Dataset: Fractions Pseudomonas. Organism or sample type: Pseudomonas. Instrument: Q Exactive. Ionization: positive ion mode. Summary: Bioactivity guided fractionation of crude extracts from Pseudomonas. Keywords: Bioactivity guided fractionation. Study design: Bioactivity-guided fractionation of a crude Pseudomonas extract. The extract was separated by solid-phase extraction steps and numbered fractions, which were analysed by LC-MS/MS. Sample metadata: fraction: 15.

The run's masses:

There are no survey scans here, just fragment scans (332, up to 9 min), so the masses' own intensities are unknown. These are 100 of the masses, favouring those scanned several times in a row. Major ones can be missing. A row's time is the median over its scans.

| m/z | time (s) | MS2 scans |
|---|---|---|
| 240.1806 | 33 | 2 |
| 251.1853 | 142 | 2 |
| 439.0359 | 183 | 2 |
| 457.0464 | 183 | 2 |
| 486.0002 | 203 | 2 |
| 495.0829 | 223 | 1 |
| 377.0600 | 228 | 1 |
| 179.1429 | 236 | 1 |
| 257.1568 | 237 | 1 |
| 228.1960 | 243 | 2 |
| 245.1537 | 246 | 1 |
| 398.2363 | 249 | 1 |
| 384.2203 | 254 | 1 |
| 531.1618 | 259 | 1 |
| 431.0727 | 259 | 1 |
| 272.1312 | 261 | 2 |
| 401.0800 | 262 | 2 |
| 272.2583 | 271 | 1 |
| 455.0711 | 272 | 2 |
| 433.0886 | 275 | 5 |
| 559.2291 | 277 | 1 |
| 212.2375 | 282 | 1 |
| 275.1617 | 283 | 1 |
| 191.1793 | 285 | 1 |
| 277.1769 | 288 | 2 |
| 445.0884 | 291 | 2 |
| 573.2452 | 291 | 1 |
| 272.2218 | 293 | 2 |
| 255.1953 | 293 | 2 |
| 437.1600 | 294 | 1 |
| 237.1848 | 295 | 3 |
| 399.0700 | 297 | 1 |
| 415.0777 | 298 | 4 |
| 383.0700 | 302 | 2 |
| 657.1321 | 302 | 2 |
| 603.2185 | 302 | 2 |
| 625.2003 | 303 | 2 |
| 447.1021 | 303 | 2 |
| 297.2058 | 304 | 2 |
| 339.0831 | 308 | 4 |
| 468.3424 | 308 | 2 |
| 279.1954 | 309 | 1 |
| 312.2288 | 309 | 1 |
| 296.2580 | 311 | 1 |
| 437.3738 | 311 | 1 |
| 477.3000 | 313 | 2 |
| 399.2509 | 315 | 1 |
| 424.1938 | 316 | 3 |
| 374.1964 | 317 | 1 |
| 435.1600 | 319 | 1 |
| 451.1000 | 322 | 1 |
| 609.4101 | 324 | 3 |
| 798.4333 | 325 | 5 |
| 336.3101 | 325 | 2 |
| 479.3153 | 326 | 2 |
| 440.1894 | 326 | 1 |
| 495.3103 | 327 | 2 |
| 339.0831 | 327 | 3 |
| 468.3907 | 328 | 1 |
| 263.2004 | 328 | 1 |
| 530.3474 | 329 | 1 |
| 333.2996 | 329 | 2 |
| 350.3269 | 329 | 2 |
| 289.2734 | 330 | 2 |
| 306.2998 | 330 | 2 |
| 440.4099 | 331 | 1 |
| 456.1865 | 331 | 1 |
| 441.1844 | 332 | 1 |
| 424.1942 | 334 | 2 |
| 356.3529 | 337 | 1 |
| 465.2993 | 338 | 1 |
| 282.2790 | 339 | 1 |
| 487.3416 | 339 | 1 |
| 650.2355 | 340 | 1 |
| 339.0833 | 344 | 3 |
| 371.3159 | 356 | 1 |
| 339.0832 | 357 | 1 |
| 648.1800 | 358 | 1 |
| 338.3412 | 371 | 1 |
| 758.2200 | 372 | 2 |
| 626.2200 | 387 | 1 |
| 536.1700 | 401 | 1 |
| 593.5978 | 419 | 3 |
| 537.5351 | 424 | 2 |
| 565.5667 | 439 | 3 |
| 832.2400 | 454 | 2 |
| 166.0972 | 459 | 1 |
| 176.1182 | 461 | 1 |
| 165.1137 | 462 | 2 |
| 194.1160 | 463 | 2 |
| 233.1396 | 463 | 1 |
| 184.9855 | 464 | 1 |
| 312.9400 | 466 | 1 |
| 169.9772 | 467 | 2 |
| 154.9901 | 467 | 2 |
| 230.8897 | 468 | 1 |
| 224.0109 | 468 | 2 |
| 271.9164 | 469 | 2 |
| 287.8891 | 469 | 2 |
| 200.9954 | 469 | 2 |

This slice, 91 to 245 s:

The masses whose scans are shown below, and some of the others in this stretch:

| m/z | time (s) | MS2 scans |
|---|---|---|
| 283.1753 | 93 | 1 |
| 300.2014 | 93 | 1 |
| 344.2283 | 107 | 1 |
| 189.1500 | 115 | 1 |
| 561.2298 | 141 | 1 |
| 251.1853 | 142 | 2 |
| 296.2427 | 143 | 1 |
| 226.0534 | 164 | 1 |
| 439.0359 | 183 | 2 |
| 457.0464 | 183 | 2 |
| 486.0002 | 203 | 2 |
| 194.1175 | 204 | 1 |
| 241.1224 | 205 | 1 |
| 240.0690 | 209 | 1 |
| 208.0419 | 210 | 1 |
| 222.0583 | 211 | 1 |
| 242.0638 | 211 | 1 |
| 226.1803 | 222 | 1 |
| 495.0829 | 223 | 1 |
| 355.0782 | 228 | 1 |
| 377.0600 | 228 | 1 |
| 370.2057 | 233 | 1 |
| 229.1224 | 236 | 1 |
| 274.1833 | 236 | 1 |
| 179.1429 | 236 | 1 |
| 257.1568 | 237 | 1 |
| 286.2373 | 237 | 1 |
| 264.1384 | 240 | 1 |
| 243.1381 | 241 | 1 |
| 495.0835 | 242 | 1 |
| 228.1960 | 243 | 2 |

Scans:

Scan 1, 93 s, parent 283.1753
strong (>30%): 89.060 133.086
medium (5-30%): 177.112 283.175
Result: Likely Hexaethylene glycol, OCCOCCOCCOCCOCCOCCO (C12H26O7, [M+H]+). Estimated probability 0.83. Likely class: Organooxygen compounds.
Candidates for C12H26O7 [M+H]+, with the chance of each:
  Hexaethylene glycol, OCCOCCOCCOCCOCCOCCO (0.83)
  something else (0.17)
Peak assignments:
  283.175 = C12H27O7+ precursor
  177.112 = C8H17O4+ from *CCOCCOCCOCCO
  133.086 = C6H13O3+ from *CCOCCOCCO
  89.060 = C4H9O2+ from *CCOCCO

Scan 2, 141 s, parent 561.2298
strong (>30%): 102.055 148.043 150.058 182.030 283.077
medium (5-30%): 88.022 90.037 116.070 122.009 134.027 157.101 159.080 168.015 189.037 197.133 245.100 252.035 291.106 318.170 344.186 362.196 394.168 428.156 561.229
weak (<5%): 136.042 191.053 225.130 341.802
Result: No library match. No formula scored well. By mass alone: 157.101 C12H13+, 116.070 C5H10NO2+, 102.055 C4H8NO2+.

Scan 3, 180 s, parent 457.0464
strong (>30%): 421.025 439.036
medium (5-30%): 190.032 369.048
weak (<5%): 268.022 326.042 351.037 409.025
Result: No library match. Tentative formulas, best first: C22H14N2NaO6S+, score 0.32. Losses from the precursor: H2O to 439.036, 2 H2O to 421.025.

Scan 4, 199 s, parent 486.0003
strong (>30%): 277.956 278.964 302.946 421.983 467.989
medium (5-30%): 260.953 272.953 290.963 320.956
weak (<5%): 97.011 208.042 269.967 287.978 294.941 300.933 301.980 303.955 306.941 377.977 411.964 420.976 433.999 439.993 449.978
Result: Reads as inorganic or metal-containing ion. Estimated probability 0.80.

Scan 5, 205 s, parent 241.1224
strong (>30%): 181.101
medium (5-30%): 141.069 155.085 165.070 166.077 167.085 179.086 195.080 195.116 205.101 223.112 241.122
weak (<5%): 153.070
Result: Ion formula C16H17O2+; adduct and structure open. Estimated probability 1.00.
Peak assignments:
  241.122 = C16H17O2+ precursor
  223.112 = C16H15O+ loss of H2O
  205.101 = C16H13+ loss of 2 H2O
  195.116 = C15H15+ loss of CH2O2
  195.080 = C14H11O+ loss of C2H6O
  181.101 = C14H13+ loss of C2H4O2
  179.086 = C14H11+ loss of C2H6O2
  167.085 = C13H11+ loss of C3H6O2
  165.070 = C13H9+ loss of C3H8O2
  155.085 = C12H11+ loss of C4H6O2
  141.069 = C11H9+

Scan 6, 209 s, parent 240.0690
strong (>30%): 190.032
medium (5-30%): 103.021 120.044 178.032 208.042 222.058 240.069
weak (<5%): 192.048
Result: Likely formula C11H13NO3S ([M+H]+, ion C11H14NO3S+). Estimated probability 0.97.
Candidates for C11H13NO3S [M+H]+, with the chance of each:
  COC(O)C1CSC(c2ccccc2O)=N1 (in silico) (0.09)
  COCC1(O)CSC(c2ccccc2O)=N1 (in silico) (0.04)
  COC1(CO)CSC(c2ccccc2O)=N1 (in silico) (0.03)
  COC1SC(c2ccccc2O)=NC1CO (in silico) (0.03)
  something else (0.81)
Peak assignments:
  240.069 = C11H14NO3S+ precursor
  222.058 = C11H12NO2S+ loss of H2O
  208.042 = C10H10NO2S+ loss of CH4O
  190.032 = C10H8NOS+
  178.032 = C9H8NOS+ loss of C2H6O2
  120.044 = C7H6NO+
  103.021 = C4H7OS+

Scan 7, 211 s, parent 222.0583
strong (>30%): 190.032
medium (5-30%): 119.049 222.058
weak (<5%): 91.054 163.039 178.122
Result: Comes out with scan 6, and the two masses fit one molecule, C11H13NO3S, as [M+H]+ there and [M+H-H2O]+ here. That would make the ion C11H12NO2S+.
Candidates for C11H11NO2S [M+H]+, with the chance of each:
  2-[4-(methoxymethyl)-1,3-thiazol-2-yl]phenol, COCc1csc(-c2ccccc2O)n1 (0.07)
  4-[4-(methoxymethyl)-1,3-thiazol-2-yl]phenol, COCc1csc(-c2ccc(O)cc2)n1 (0.06)
  something else (0.87)
Peak assignments:
  222.058 = C11H12NO2S+ precursor
  190.032 = C10H8NOS+ loss of CH4O
  119.049 = C8H7O+

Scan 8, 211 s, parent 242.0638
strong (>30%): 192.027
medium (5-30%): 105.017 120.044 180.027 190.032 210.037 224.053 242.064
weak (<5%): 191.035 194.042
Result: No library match. Tentative formulas, best first: C8H13NNaO6+, score 0.61. Top candidate: [M+Na]+ of C8H13NO6. Under C8H13NNaO6+: fragment formulas: 224.053 C8H11NNaO5+, 210.037 C7H9NNaO5+, 190.032 C4H9NNaO6+, 180.027 C6H7NNaO4+, 120.044 C7H6NO+. Losses from the precursor: H2O to 224.053, CH4O to 210.037.

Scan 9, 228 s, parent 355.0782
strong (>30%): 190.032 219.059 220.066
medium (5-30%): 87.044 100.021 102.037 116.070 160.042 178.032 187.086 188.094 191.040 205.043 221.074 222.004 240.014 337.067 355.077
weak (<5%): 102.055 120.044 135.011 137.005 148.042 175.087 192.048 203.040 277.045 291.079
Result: Likely formula C15H18N2O4S2 ([M+H]+, ion C15H19N2O4S2+). Estimated probability 1.00. Likely class: Carboxylic acids and derivatives.
Peak assignments:
  355.077 = C15H19N2O4S2+ precursor
  337.067 = C15H17N2O3S2+ loss of H2O
  240.014 = C10H10NO2S2+
  222.004 = C10H8NOS2+
  221.074 = C11H13N2OS+
  220.066 = C11H12N2OS+•
  219.059 = C11H11N2OS+
  205.043 = C10H9N2OS+
  191.040 = C10H9NOS+•
  190.032 = C10H8NOS+
  187.086 = C11H11N2O+
  178.032 = C9H8NOS+
  175.087 = C10H11N2O+
  160.042 = C6H10NO2S+
  120.044 = C7H6NO+
  116.070 = C5H10NO2+
  102.037 = C4H8NS+
  100.021 = C4H6NS+
  87.044 = C4H7O2+

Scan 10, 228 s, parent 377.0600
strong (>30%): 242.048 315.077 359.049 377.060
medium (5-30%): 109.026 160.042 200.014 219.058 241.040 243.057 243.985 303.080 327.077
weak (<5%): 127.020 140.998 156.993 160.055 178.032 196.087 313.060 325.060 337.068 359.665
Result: Appears at about the same time as scan 9, and the two masses fit one molecule, C15H18N2O4S2, as [M+H]+ there and [M+Na]+ here. So this ion is probably C15H18N2NaO4S2+.
Peak assignments:
  377.060 = C15H18N2NaO4S2+ precursor
  359.049 = C15H16N2NaO3S2+ loss of H2O
  337.068 = C15H17N2O3S2+ loss of HNaO
  327.077 = C15H16N2NaO3S+ loss of H2OS
  315.077 = C14H16N2NaO3S+ loss of CH2OS
  303.080 = C15H15N2O3S+
  243.985 = C10H7NNaOS2+
  243.057 = C11H12N2NaOS+
  242.048 = C10H12NO4S+
  241.040 = C11H10N2NaOS+
  219.058 = C11H11N2OS+
  200.014 = C9H7NNaOS+
  178.032 = C9H8NOS+
  160.042 = C6H10NO2S+
  156.993 = C4H6NaO3S+
  140.998 = C4H6NaO2S+
  127.020 = C4H8NaOS+
  109.026 = C4H6NaO2+

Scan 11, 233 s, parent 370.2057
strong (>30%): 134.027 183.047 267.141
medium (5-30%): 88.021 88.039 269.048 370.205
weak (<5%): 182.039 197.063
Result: Likely formula C19H31NO4S ([M+H]+, ion C19H32NO4S+). Estimated probability 0.95. Likely class: Carboxylic acids and derivatives.
Peak assignments:
  370.205 = C19H32NO4S+ precursor
  267.141 = C15H23O2S+
  197.063 = C10H13O2S+
  183.047 = C9H11O2S+
  134.027 = C4H8NO2S+
  88.039 = C3H6NO2+
  88.021 = C3H6NS+

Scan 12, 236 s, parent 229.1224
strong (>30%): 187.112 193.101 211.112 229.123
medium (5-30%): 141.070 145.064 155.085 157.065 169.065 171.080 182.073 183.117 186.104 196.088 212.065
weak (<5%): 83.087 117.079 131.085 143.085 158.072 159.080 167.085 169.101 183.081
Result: Ion formula C15H17O2+; adduct and structure open. Estimated probability 1.00.
Peak assignments:
  229.123 = C15H17O2+ precursor
  211.112 = C15H15O+ loss of H2O
  196.088 = C14H12O+•
  193.101 = C15H13+ loss of 2 H2O
  187.112 = C13H15O+ loss of C2H2O
  186.104 = C13H14O+•
  183.117 = C14H15+ loss of CH2O2
  183.081 = C13H11O+ loss of C2H6O
  182.073 = C13H10O+•
  171.080 = C12H11O+ loss of C3H6O
  169.101 = C13H13+ loss of C2H4O2
  169.065 = C12H9O+ loss of C3H8O
  167.085 = C13H11+ loss of C2H6O2
  159.080 = C11H11O+ loss of C4H6O
  157.065 = C11H9O+ loss of C4H8O
  155.085 = C12H11+ loss of C3H6O2
  145.064 = C10H9O+ loss of C5H8O
  143.085 = C11H11+ loss of C4H6O2
  141.070 = C11H9+ loss of C4H8O2
  131.085 = C10H11+ loss of C5H6O2

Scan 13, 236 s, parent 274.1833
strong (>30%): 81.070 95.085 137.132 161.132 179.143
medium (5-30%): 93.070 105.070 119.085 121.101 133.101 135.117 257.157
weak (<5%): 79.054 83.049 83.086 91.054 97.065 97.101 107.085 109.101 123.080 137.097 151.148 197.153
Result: Ion formula C14H28NO2S+; adduct and structure open. Estimated probability 0.96.
Peak assignments:
  257.157 = C14H25O2S+ loss of NH3
  179.143 = C12H19O+
  161.132 = C12H17+
  137.132 = C10H17+
  135.117 = C10H15+
  133.101 = C10H13+
  123.080 = C8H11O+
  121.101 = C9H13+
  119.085 = C9H11+
  105.070 = C8H9+
  97.101 = C7H13+
  95.085 = C7H11+
  93.070 = C7H9+
  91.054 = C7H7+
  83.086 = C6H11+
  81.070 = C6H9+

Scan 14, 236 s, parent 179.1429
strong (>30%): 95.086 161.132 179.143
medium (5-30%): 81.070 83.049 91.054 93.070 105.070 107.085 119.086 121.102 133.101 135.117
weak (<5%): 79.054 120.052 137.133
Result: Ion formula C12H19O+; adduct and structure open. Estimated probability 1.00.
Peak assignments:
  179.143 = C12H19O+ precursor
  161.132 = C12H17+ loss of H2O
  137.133 = C10H17+ loss of C2H2O
  135.117 = C10H15+ loss of C2H4O
  133.101 = C10H13+ loss of C2H6O
  121.102 = C9H13+ loss of C3H6O
  119.086 = C9H11+ loss of C3H8O
  107.085 = C8H11+ loss of C4H8O
  105.070 = C8H9+ loss of C4H10O
  95.086 = C7H11+ loss of C5H8O
  93.070 = C7H9+ loss of C5H10O
  91.054 = C7H7+ loss of C5H12O
  83.049 = C5H7O+ loss of C7H12
  81.070 = C6H9+ loss of C6H10O
  79.054 = C6H7+

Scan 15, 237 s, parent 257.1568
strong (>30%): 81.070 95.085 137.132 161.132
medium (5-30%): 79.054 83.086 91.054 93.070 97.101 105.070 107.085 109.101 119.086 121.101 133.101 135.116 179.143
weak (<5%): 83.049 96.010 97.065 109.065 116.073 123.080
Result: Ion formula probably C14H25O2S+. Estimated probability 0.70.
Peak assignments:
  179.143 = C12H19O+ loss of C2H6OS
  161.132 = C12H17+
  137.132 = C10H17+
  135.116 = C10H15+
  133.101 = C10H13+
  121.101 = C9H13+
  119.086 = C9H11+
  109.101 = C8H13+
  107.085 = C8H11+
  105.070 = C8H9+
  97.101 = C7H13+
  95.085 = C7H11+
  93.070 = C7H9+
  91.054 = C7H7+
  83.086 = C6H11+
  81.070 = C6H9+
  79.054 = C6H7+

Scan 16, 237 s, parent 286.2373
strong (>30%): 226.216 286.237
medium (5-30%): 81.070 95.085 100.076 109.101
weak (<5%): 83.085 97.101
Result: Likely formula C16H31NO3 ([M+H]+, ion C16H32NO3+). Estimated probability 0.73.
Candidates for C16H31NO3 [M+H]+, with the chance of each:
  14-acetamidotetradecanoic acid, CC(=O)NCCCCCCCCCCCCCC(=O)O (0.12)
  something else (0.88)
Peak assignments:
  286.237 = C16H32NO3+ precursor
  226.216 = C14H28NO+ loss of C2H4O2
  109.101 = C8H13+
  100.076 = C5H10NO+
  95.085 = C7H11+
  81.070 = C6H9+

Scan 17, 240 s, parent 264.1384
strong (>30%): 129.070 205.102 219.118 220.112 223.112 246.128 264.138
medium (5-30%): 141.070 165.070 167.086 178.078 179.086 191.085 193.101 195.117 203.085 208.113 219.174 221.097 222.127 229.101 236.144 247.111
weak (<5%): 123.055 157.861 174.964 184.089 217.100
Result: Ion formula C18H18NO+; adduct and structure open. Estimated probability 0.97.
Peak assignments:
  264.138 = C18H18NO+ precursor
  247.111 = C18H15O+ loss of NH3
  246.128 = C18H16N+ loss of H2O
  236.144 = C17H18N+ loss of CO
  229.101 = C18H13+ loss of H2O + NH3
  223.112 = C16H15O+ loss of C2H3N
  222.127 = C16H16N+ loss of C2H2O
  221.097 = C16H13O+ loss of C2H5N
  220.112 = C16H14N+ loss of C2H4O
  219.118 = C17H15+ loss of CH3NO
  217.100 = C17H13+ loss of CH5NO
  208.113 = C15H14N+ loss of C3H4O
  205.102 = C16H13+ loss of C2H5NO
  203.085 = C16H11+ loss of C2H7NO
  195.117 = C15H15+ loss of C3H3NO
  193.101 = C15H13+ loss of C3H5NO
  191.085 = C15H11+ loss of C3H7NO
  179.086 = C14H11+ loss of C4H7NO
  178.078 = C14H10+•
  167.086 = C13H11+ loss of C5H7NO
  165.070 = C13H9+ loss of C5H9NO
  141.070 = C11H9+
  129.070 = C10H9+

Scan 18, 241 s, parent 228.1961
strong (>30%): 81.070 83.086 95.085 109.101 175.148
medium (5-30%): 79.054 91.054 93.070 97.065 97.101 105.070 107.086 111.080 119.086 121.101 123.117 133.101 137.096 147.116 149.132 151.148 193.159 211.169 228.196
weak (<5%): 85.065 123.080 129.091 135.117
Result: Ion formula C13H26NO2+; adduct and structure open. Estimated probability 1.00. Likely class: Fatty Acyls.
Peak assignments:
  228.196 = C13H26NO2+ precursor
  211.169 = C13H23O2+ loss of NH3
  193.159 = C13H21O+ loss of H2O + NH3
  175.148 = C13H19+ loss of 2 H2O + NH3
  151.148 = C11H19+ loss of C2H7NO2
  149.132 = C11H17+
  147.116 = C11H15+
  133.101 = C10H13+
  123.117 = C9H15+
  121.101 = C9H13+
  119.086 = C9H11+
  111.080 = C7H11O+
  109.101 = C8H13+
  107.086 = C8H11+
  105.070 = C8H9+
  97.101 = C7H13+
  97.065 = C6H9O+
  95.085 = C7H11+
  93.070 = C7H9+
  91.054 = C7H7+
  83.086 = C6H11+
  81.070 = C6H9+
  79.054 = C6H7+

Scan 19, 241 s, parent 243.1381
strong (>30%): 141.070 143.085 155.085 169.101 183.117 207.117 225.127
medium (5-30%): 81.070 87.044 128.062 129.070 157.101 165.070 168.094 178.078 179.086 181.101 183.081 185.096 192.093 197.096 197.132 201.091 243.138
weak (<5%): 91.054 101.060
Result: Ion formula C16H19O2+; adduct and structure open. Estimated probability 1.00.
Candidates, with the chance of each:
  6-[2-[(E)-3-hydroxybut-1-enyl]phenyl]hex-5-enoic acid, CC(O)C=Cc1ccccc1C=CCCCC(=O)O as [M+H-H2O]+ (0.38)
  O=C1CCC2(O1)C1CCC2Cc2ccccc2C1 as [M+H]+ (0.04)
  O=C(O)CCC1(O)C2CCC1Cc1ccccc1C2 as [M+H-H2O]+ (0.03)
  something else (0.55)
Peak assignments:
  243.138 = C16H19O2+ precursor
  225.127 = C16H17O+ loss of H2O
  207.117 = C16H15+ loss of 2 H2O
  201.091 = C13H13O2+ loss of C3H6
  197.132 = C15H17+ loss of CH2O2
  197.096 = C14H13O+ loss of C2H6O
  185.096 = C13H13O+ loss of C3H6O
  183.117 = C14H15+ loss of C2H4O2
  183.081 = C13H11O+ loss of C3H8O
  181.101 = C14H13+ loss of C2H6O2
  179.086 = C14H11+
  169.101 = C13H13+ loss of C3H6O2
  165.070 = C13H9+
  157.101 = C12H13+ loss of C4H6O2
  155.085 = C12H11+ loss of C4H8O2
  143.085 = C11H11+
  141.070 = C11H9+
  129.070 = C10H9+
  101.060 = C5H9O2+
  87.044 = C4H7O2+
  81.070 = C6H9+

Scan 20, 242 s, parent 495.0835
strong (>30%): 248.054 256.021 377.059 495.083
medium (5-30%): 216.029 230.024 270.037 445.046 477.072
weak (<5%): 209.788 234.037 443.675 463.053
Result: Precursor ion composition C17H13F2N8O8+; no structure assigned.
Peak assignments:
  495.083 = C17H13F2N8O8+ precursor
  477.072 = C17H11F2N8O7+ loss of H2O
  463.053 = C16H9F2N8O7+ loss of CH4O
  445.046 = C16H7F2N8O6+

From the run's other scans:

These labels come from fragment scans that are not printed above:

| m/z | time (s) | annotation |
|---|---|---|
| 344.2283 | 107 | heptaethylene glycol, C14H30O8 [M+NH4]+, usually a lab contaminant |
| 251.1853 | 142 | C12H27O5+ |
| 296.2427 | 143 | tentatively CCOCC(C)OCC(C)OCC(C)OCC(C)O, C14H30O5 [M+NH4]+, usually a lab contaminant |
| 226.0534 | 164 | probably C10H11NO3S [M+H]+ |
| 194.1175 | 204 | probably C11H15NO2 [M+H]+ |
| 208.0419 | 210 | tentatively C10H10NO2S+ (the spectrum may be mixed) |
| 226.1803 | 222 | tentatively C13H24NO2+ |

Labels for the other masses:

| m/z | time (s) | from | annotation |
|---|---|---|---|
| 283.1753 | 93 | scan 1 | likely Hexaethylene glycol, C12H26O7 [M+H]+, usually a lab contaminant |
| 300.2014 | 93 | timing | probably [M+NH4]+ of the molecule that gives 283.1753 (likely Hexaethylene glycol), usually a lab contaminant |
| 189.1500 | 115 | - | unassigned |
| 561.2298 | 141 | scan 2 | unassigned |
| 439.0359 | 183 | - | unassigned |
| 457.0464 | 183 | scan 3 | unassigned |
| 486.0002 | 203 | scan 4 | probably an inorganic or metal-containing ion |
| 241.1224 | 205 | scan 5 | C16H17O2+ |
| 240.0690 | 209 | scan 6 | probably C11H13NO3S [M+H]+ |
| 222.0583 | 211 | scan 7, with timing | probably [M+H-H2O]+ of the molecule that gives 240.0690 (C11H13NO3S) |
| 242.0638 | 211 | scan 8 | unassigned |
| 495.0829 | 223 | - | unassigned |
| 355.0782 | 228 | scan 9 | probably C15H18N2O4S2 [M+H]+ |
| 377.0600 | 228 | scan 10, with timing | probably [M+Na]+ of the molecule that gives 355.0782 (C15H18N2O4S2) |
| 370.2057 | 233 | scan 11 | probably C19H31NO4S [M+H]+ |
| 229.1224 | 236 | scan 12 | C15H17O2+ |
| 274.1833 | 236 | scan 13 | C14H28NO2S+ |
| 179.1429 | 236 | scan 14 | C12H19O+ |
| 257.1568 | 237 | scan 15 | tentatively C14H25O2S+ |
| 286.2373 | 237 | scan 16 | probably C16H31NO3 [M+H]+ |
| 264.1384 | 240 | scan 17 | C18H18NO+ |
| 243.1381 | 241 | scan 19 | C16H19O2+ |
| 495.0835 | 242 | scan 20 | C17H13F2N8O8+ |
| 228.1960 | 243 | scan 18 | C13H26NO2+ |

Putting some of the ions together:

- At 93 s, 2 masses probably come from one molecule, likely Hexaethylene glycol (C12H26O7), usually a lab contaminant: 283.1753 [M+H]+ and 300.2014 [M+NH4]+.
- At 209 s, 2 masses probably come from one molecule, C11H13NO3S: 240.0690 [M+H]+ and 222.0583 [M+H-H2O]+.
- At 228 s, 2 masses probably come from one molecule, C15H18N2O4S2: 355.0782 [M+H]+ and 377.0600 [M+Na]+.